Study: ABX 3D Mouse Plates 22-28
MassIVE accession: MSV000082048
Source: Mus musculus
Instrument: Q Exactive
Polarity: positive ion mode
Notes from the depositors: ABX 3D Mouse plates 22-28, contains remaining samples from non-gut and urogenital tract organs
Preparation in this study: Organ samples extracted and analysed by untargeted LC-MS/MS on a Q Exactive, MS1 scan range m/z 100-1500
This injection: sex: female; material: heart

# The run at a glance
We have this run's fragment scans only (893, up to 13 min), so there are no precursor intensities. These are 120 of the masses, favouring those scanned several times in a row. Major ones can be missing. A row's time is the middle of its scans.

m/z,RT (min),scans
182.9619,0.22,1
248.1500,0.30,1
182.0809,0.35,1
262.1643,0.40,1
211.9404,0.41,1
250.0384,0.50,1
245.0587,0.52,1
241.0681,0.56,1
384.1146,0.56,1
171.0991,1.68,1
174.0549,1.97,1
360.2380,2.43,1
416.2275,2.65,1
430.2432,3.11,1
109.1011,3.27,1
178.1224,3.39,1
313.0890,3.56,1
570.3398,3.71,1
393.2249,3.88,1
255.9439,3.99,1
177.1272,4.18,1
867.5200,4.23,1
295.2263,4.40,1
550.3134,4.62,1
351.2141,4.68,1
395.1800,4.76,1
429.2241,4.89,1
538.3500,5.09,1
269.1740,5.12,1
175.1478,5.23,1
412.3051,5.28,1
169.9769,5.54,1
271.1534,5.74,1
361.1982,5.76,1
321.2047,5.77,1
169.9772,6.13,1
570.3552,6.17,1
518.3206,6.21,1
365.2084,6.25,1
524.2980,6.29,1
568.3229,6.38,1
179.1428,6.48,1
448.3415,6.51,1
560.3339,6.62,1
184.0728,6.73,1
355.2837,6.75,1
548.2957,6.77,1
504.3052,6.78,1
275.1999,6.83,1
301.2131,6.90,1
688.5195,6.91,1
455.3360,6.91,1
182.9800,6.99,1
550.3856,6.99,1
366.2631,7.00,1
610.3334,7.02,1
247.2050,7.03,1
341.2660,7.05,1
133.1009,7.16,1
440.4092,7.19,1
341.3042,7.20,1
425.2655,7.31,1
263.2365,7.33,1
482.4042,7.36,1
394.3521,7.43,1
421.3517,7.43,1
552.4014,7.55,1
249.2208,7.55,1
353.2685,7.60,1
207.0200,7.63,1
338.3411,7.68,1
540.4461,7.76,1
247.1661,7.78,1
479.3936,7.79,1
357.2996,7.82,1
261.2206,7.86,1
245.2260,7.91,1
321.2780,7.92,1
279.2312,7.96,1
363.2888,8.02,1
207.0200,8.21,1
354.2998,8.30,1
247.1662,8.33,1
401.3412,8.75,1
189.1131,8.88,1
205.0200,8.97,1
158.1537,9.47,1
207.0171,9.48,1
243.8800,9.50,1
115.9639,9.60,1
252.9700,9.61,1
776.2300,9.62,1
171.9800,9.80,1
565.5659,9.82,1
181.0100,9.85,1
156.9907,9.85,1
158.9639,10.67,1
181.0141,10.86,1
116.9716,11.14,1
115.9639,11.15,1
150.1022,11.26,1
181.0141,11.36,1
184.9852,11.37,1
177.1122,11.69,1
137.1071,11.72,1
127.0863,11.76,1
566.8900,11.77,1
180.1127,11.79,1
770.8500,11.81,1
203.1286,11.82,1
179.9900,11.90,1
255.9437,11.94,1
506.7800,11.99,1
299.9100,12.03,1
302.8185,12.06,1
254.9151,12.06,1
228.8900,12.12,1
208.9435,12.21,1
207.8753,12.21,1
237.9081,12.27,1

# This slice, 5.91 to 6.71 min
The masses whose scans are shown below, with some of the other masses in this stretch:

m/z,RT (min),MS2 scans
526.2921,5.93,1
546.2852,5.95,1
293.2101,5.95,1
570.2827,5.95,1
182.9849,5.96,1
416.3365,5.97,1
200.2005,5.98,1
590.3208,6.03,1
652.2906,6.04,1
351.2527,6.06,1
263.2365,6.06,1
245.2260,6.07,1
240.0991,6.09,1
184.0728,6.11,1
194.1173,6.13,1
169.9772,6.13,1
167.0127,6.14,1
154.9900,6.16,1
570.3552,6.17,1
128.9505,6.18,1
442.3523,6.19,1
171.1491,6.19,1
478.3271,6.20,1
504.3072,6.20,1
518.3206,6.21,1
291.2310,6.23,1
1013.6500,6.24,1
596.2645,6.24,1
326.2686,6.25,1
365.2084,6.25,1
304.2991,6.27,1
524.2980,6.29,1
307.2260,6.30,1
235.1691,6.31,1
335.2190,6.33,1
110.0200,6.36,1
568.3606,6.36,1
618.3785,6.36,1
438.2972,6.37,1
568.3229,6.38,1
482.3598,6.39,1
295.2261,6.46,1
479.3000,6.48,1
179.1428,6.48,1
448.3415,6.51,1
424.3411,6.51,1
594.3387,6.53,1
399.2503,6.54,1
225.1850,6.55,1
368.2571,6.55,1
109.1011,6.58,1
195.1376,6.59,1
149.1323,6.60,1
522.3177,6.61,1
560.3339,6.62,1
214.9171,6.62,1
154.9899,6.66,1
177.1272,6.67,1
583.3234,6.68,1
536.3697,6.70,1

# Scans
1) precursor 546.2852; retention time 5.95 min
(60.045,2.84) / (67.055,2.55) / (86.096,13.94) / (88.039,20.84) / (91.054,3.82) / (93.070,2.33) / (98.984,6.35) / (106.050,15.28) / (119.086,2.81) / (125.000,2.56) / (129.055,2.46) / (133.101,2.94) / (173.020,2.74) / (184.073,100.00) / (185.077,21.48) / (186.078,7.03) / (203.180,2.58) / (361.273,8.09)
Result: Small ions: 106.050 C3H8NO3+, 88.039 C3H6NO2+, 86.096 C5H12N+. No confident formula. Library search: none.

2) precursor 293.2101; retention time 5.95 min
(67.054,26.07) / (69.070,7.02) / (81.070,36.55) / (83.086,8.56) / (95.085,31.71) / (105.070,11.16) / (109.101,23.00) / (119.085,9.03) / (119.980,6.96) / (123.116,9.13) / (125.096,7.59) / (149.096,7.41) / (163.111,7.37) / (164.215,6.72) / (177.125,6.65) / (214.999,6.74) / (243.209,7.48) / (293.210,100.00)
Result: Best ion formula, uncertain: C18H29O3+.
Peak formulas, by exact mass:
  67.054: C5H7+
  69.070: C5H9+
  81.070: C6H9+
  83.086: C6H11+
  95.085: C7H11+
  105.070: C8H9+
  109.101: C8H13+
  119.085: C9H11+
  123.116: C9H15+
  125.096: C8H13O+
  149.096: C10H13O+
  163.111: C11H15O+
  293.210: precursor

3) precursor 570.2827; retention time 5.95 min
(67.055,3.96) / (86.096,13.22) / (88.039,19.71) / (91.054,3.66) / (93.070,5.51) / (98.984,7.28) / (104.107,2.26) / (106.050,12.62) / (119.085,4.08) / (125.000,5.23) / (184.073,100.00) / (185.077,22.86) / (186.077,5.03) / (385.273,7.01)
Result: A weak lead: LPS 22:6, C28H44NO9P, [M+H]+.
Peak formulas, by exact mass:
  86.096: C5H12N+
  88.039: C3H6NO2+
  93.070: C7H9+
  98.984: H4O4P+
  106.050: C3H8NO3+
  119.085: C9H11+
  125.000: C2H6O4P+
  184.073: C5H15NO4P+
  385.273: C25H37O3+

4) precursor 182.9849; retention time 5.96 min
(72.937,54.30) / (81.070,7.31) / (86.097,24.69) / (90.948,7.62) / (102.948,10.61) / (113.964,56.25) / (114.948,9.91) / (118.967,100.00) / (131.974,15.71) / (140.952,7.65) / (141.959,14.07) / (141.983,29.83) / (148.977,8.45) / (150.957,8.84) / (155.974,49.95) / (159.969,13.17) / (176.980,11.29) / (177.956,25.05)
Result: Reads as inorganic or metal-containing ion.

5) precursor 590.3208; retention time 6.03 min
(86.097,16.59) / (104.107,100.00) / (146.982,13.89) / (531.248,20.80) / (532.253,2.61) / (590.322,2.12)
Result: A weak lead: LPC 22:6, C30H50NO7P, [M+Na]+.
Peak formulas, by exact mass:
  86.097: C5H12N+
  104.107: C5H14NO+
  146.982: C2H5NaO4P+
  531.248: C27H41NaO7P+ (loss of C3H9N)
  590.322: precursor

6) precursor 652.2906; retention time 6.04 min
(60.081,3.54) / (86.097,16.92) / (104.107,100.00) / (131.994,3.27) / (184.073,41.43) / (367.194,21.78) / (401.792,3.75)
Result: Small ions: 104.107 C5H14NO+, 86.097 C5H12N+. Tentative formulas, best first: C39H42NO8+ 0.18. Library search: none.

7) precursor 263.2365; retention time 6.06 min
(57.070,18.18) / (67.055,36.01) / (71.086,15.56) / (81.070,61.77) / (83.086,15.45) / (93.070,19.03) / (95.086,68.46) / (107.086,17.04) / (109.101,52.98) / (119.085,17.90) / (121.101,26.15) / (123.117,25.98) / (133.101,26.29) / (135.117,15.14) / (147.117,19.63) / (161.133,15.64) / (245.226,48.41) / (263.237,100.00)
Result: Composition C18H31O+; not identified further. Class: Fatty Acyls.
Peak formulas, by exact mass:
  57.070: C4H9+
  67.055: C5H7+
  71.086: C5H11+
  81.070: C6H9+
  83.086: C6H11+
  93.070: C7H9+
  95.086: C7H11+
  107.086: C8H11+
  109.101: C8H13+
  119.085: C9H11+
  121.101: C9H13+
  123.117: C9H15+
  133.101: C10H13+
  135.117: C10H15+
  147.117: C11H15+
  161.133: C12H17+
  245.226: C18H29+ (loss of H2O)
  263.237: precursor

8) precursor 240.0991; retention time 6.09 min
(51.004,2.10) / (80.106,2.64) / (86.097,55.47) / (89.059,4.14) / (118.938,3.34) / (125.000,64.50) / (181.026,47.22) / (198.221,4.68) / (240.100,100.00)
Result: Tentatively C[N+](C)(C)CCOP(=O)(O)OCCC=O or a related isomer (C8H19NO5P, [M]+). Class: Organic phosphoric acids and derivatives.
Peak formulas, by exact mass:
  86.097: C5H12N+
  89.059: C4H9O2+
  125.000: C2H6O4P+
  181.026: C5H10O5P+ (loss of C3H9N)
  240.100: precursor

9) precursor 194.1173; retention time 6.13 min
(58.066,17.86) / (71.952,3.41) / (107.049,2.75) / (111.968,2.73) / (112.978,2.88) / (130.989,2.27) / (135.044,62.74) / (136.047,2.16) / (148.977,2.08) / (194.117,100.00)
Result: [M]+ of C11H16NO2; best candidate, uncertain: (4-carboxyphenyl)methyl-trimethylazanium, C[N+](C)(C)Cc1ccc(C(=O)O)cc1.
Possible structures for C11H16NO2 [M]+ (probability):
  (4-carboxyphenyl)methyl-trimethylazanium, C[N+](C)(C)Cc1ccc(C(=O)O)cc1, p=0.57
  (3-carboxyphenyl)methyl-trimethylazanium, C[N+](C)(C)Cc1cccc(C(=O)O)c1, p=0.06
  not listed, p=0.37
Peak formulas, by exact mass:
  58.066: C3H8N+
  107.049: C7H7O+ (loss of C4H9NO)
  135.044: C8H7O2+ (loss of C3H9N)
  194.117: precursor

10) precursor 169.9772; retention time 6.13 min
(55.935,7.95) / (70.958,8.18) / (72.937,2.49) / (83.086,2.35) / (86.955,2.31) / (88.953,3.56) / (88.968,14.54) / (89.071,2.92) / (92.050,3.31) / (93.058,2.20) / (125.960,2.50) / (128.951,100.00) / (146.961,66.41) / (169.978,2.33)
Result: Reads as inorganic or metal-containing ion.

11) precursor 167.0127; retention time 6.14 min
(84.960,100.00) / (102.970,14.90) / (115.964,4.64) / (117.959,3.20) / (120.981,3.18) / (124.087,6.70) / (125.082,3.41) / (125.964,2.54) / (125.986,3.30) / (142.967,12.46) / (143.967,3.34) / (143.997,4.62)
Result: Probably not a sample metabolite as such: calcium adduct ion, CaC5H7N2O2+.

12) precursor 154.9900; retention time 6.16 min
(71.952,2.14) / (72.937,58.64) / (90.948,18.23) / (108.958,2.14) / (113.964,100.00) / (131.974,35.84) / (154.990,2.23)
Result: Reads as inorganic or metal-containing ion.

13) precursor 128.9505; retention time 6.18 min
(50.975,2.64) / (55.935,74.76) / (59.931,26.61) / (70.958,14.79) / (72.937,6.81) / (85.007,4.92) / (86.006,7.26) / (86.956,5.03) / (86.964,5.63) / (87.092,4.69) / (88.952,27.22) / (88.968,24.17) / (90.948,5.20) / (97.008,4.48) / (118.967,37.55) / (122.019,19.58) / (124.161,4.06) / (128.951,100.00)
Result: Reads as inorganic or metal-containing ion.

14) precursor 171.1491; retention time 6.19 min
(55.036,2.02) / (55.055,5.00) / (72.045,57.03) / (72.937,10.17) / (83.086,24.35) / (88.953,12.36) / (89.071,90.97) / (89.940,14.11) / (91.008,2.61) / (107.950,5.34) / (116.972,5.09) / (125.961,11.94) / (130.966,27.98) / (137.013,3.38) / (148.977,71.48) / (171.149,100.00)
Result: [M+H]+ of C9H18N2O; best candidate, uncertain: 3-Cyclohexyl-1,1-dimethylurea, CN(C)C(=O)NC1CCCCC1.
Possible structures for C9H18N2O [M+H]+ (probability):
  3-Cyclohexyl-1,1-dimethylurea, CN(C)C(=O)NC1CCCCC1, p=0.59
  not listed, p=0.41
Peak formulas, by exact mass:
  55.055: C4H7+
  72.045: C3H6NO+ (loss of C6H13N)
  83.086: C6H11+ (loss of C3H8N2O)
  89.071: C3H9N2O+ (loss of C6H10)
  171.149: precursor

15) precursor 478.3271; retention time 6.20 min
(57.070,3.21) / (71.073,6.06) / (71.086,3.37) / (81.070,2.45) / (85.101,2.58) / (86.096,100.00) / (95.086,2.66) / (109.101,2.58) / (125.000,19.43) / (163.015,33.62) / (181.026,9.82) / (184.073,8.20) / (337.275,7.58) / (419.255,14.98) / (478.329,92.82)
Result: Probably LPC 16:0, C24H50NO7P, as [M+H-H2O]+.
Peak formulas, by exact mass:
  86.096: C5H12N+
  125.000: C2H6O4P+
  163.015: C5H8O4P+
  181.026: C5H10O5P+
  184.073: C5H15NO4P+
  419.255: C21H40O6P+ (loss of C3H9N)
  478.329: precursor

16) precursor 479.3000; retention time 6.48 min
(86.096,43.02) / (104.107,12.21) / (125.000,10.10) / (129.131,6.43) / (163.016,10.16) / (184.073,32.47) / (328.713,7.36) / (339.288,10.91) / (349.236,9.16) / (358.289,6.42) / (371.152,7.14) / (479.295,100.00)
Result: Small ions: 104.107 C5H14NO+, 86.096 C5H12N+. No confident formula. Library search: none.

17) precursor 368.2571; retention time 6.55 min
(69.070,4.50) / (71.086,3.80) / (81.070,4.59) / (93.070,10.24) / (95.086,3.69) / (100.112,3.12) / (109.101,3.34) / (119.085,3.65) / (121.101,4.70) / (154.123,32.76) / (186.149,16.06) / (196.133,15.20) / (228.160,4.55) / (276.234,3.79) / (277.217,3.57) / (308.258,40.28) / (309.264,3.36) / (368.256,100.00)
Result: Small ions: 154.123 C9H16NO+, 121.101 C9H13+, 119.085 C9H11+, 109.101 C8H13+, 100.112 C6H14N+, 95.086 C7H11+, 93.070 C7H9+, 81.070 C6H9+, 71.086 C5H11+, 69.070 C5H9+. Tentative formulas, best first: C24H34NO2+ 0.35. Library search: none.

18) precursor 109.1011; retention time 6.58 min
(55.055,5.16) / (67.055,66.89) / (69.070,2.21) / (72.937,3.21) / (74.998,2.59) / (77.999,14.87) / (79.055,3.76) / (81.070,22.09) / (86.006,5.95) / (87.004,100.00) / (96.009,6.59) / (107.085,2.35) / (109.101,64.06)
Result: Composition C8H13+; not identified further.

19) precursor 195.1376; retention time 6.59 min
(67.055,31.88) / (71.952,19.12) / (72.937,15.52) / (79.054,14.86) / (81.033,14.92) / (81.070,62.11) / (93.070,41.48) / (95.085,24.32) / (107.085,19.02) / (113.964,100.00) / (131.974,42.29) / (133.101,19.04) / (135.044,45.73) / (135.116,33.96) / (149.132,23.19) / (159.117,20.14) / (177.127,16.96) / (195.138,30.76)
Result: Composition C12H19O2+; not identified further.
Peak formulas, by exact mass:
  67.055: C5H7+
  79.054: C6H7+
  81.033: C5H5O+
  81.070: C6H9+
  93.070: C7H9+
  95.085: C7H11+
  107.085: C8H11+ (loss of C4H8O2)
  133.101: C10H13+ (loss of C2H6O2)
  135.116: C10H15+ (loss of C2H4O2)
  149.132: C11H17+ (loss of CH2O2)
  159.117: C12H15+ (loss of 2 H2O)
  177.127: C12H17O+ (loss of H2O)
  195.138: precursor

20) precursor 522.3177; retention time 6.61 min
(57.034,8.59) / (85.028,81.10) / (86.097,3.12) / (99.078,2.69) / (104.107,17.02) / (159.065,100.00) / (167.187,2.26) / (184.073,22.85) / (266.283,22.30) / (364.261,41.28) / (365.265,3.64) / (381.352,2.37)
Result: A weak lead: PE O-20:2;O, C25H48NO8P, [M+H]+.
Peak formulas, by exact mass:
  57.034: C3H5O+
  85.028: C4H5O2+
  104.107: C5H14NO+
  159.065: C7H11O4+
  184.073: C5H15NO4P+
  364.261: C18H39NO4P+

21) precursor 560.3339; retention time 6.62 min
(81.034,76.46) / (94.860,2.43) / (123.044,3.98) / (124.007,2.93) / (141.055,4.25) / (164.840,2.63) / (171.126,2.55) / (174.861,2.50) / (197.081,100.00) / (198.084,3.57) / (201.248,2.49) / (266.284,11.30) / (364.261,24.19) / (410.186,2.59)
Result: Best ion formula, uncertain: C28H51NO8P+. This ion alone may not settle the call.
Peak formulas, by exact mass:
  81.034: C5H5O+
  141.055: C7H9O3+
  197.081: C10H13O4+
  266.284: C18H36N+
  364.261: C18H39NO4P+

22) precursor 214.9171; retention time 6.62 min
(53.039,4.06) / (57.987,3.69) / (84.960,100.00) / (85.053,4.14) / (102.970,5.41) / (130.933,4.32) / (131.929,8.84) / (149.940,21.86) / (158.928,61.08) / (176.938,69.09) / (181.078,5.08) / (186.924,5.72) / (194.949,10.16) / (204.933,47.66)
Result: Reads as inorganic or metal-containing ion.

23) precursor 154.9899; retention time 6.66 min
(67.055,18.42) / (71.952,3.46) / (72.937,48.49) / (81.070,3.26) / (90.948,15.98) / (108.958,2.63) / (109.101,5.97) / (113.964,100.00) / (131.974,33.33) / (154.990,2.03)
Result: Reads as inorganic or metal-containing ion.

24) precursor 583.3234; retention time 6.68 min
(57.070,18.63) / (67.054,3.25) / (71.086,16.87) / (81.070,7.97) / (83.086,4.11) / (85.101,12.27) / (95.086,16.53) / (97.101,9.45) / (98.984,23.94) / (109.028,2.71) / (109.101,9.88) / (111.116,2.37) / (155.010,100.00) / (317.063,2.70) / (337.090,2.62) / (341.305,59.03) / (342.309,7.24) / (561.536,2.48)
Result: Probably LPI 18:0, C27H53O12P, as [M+H-H2O]+.
Peak formulas, by exact mass:
  57.070: C4H9+
  71.086: C5H11+
  81.070: C6H9+
  83.086: C6H11+
  85.101: C6H13+
  95.086: C7H11+
  97.101: C7H13+
  98.984: H4O4P+
  109.101: C8H13+
  155.010: C3H8O5P+
  341.305: C21H41O3+

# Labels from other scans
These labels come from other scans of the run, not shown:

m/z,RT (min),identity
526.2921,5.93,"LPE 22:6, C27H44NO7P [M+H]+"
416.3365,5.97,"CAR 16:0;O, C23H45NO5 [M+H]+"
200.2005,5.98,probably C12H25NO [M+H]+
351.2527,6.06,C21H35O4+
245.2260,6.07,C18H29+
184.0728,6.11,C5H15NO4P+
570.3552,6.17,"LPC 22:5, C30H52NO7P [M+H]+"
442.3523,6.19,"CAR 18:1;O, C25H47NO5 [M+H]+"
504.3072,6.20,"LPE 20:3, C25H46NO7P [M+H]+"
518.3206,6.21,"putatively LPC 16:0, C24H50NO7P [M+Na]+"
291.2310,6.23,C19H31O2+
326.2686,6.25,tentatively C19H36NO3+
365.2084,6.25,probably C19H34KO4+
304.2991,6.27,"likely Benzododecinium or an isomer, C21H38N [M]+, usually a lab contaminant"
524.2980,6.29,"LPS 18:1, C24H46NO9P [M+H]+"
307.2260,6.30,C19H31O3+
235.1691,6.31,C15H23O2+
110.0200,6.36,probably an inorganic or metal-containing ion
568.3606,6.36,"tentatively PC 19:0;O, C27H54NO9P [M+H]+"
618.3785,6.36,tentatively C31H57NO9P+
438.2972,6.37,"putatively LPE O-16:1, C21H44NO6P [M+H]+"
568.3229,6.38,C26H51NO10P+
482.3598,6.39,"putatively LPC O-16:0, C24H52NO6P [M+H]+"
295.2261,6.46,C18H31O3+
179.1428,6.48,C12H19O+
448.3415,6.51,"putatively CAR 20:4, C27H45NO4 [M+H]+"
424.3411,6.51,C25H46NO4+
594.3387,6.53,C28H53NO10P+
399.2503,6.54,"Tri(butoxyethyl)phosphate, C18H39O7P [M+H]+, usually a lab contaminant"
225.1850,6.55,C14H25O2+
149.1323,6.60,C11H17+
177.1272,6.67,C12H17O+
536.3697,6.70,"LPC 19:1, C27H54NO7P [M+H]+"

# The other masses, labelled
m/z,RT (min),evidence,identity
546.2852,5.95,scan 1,unknown
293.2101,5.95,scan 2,tentatively C18H29O3+
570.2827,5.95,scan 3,"tentatively LPS 22:6, C28H44NO9P [M+H]+"
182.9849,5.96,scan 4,probably an inorganic or metal-containing ion
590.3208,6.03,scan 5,"tentatively LPC 22:6, C30H50NO7P [M+Na]+"
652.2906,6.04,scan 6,unknown
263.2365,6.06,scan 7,C18H31O+
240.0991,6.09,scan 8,"tentatively C[N+](C)(C)CCOP(=O)(O)OCCC=O or an isomer, C8H19NO5P [M]+"
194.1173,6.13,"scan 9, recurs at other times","tentatively (4-carboxyphenyl)methyl-trimethylazanium, C11H16NO2 [M]+, usually a lab contaminant (perhaps background, or a peak's tail)"
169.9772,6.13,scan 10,probably an inorganic or metal-containing ion
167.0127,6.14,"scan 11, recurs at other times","probably a calcium adduct ion (perhaps background, or a peak's tail)"
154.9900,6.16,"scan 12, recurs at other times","probably an inorganic or metal-containing ion (perhaps background, or a peak's tail)"
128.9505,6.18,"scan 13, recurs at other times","probably an inorganic or metal-containing ion (perhaps background, or a peak's tail)"
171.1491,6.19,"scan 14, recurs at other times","tentatively 3-Cyclohexyl-1,1-dimethylurea, C9H18N2O [M+H]+ (perhaps background, or a peak's tail)"
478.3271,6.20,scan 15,"likely LPC 16:0, C24H50NO7P [M+H-H2O]+"
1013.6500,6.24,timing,probably [2M+Na]+ of the molecule that gives 518.3206 (putatively LPC 16:0)
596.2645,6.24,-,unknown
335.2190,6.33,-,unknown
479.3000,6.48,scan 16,unknown
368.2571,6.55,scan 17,unknown
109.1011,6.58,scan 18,probably C8H13+
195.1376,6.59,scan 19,C12H19O2+
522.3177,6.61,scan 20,"tentatively PE O-20:2;O, C25H48NO8P [M+H]+"
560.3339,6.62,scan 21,tentatively C28H51NO8P+
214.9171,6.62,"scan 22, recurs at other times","probably an inorganic or metal-containing ion (perhaps background, or a peak's tail)"
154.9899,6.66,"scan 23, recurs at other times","probably an inorganic or metal-containing ion (perhaps background, or a peak's tail)"
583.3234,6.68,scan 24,"likely LPI 18:0, C27H53O12P [M+H-H2O]+"

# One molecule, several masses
- At 6.21 min, 2 masses probably come from one molecule, putatively LPC 16:0 (C24H50NO7P): 518.3206 [M+Na]+ and 1013.6500 [2M+Na]+.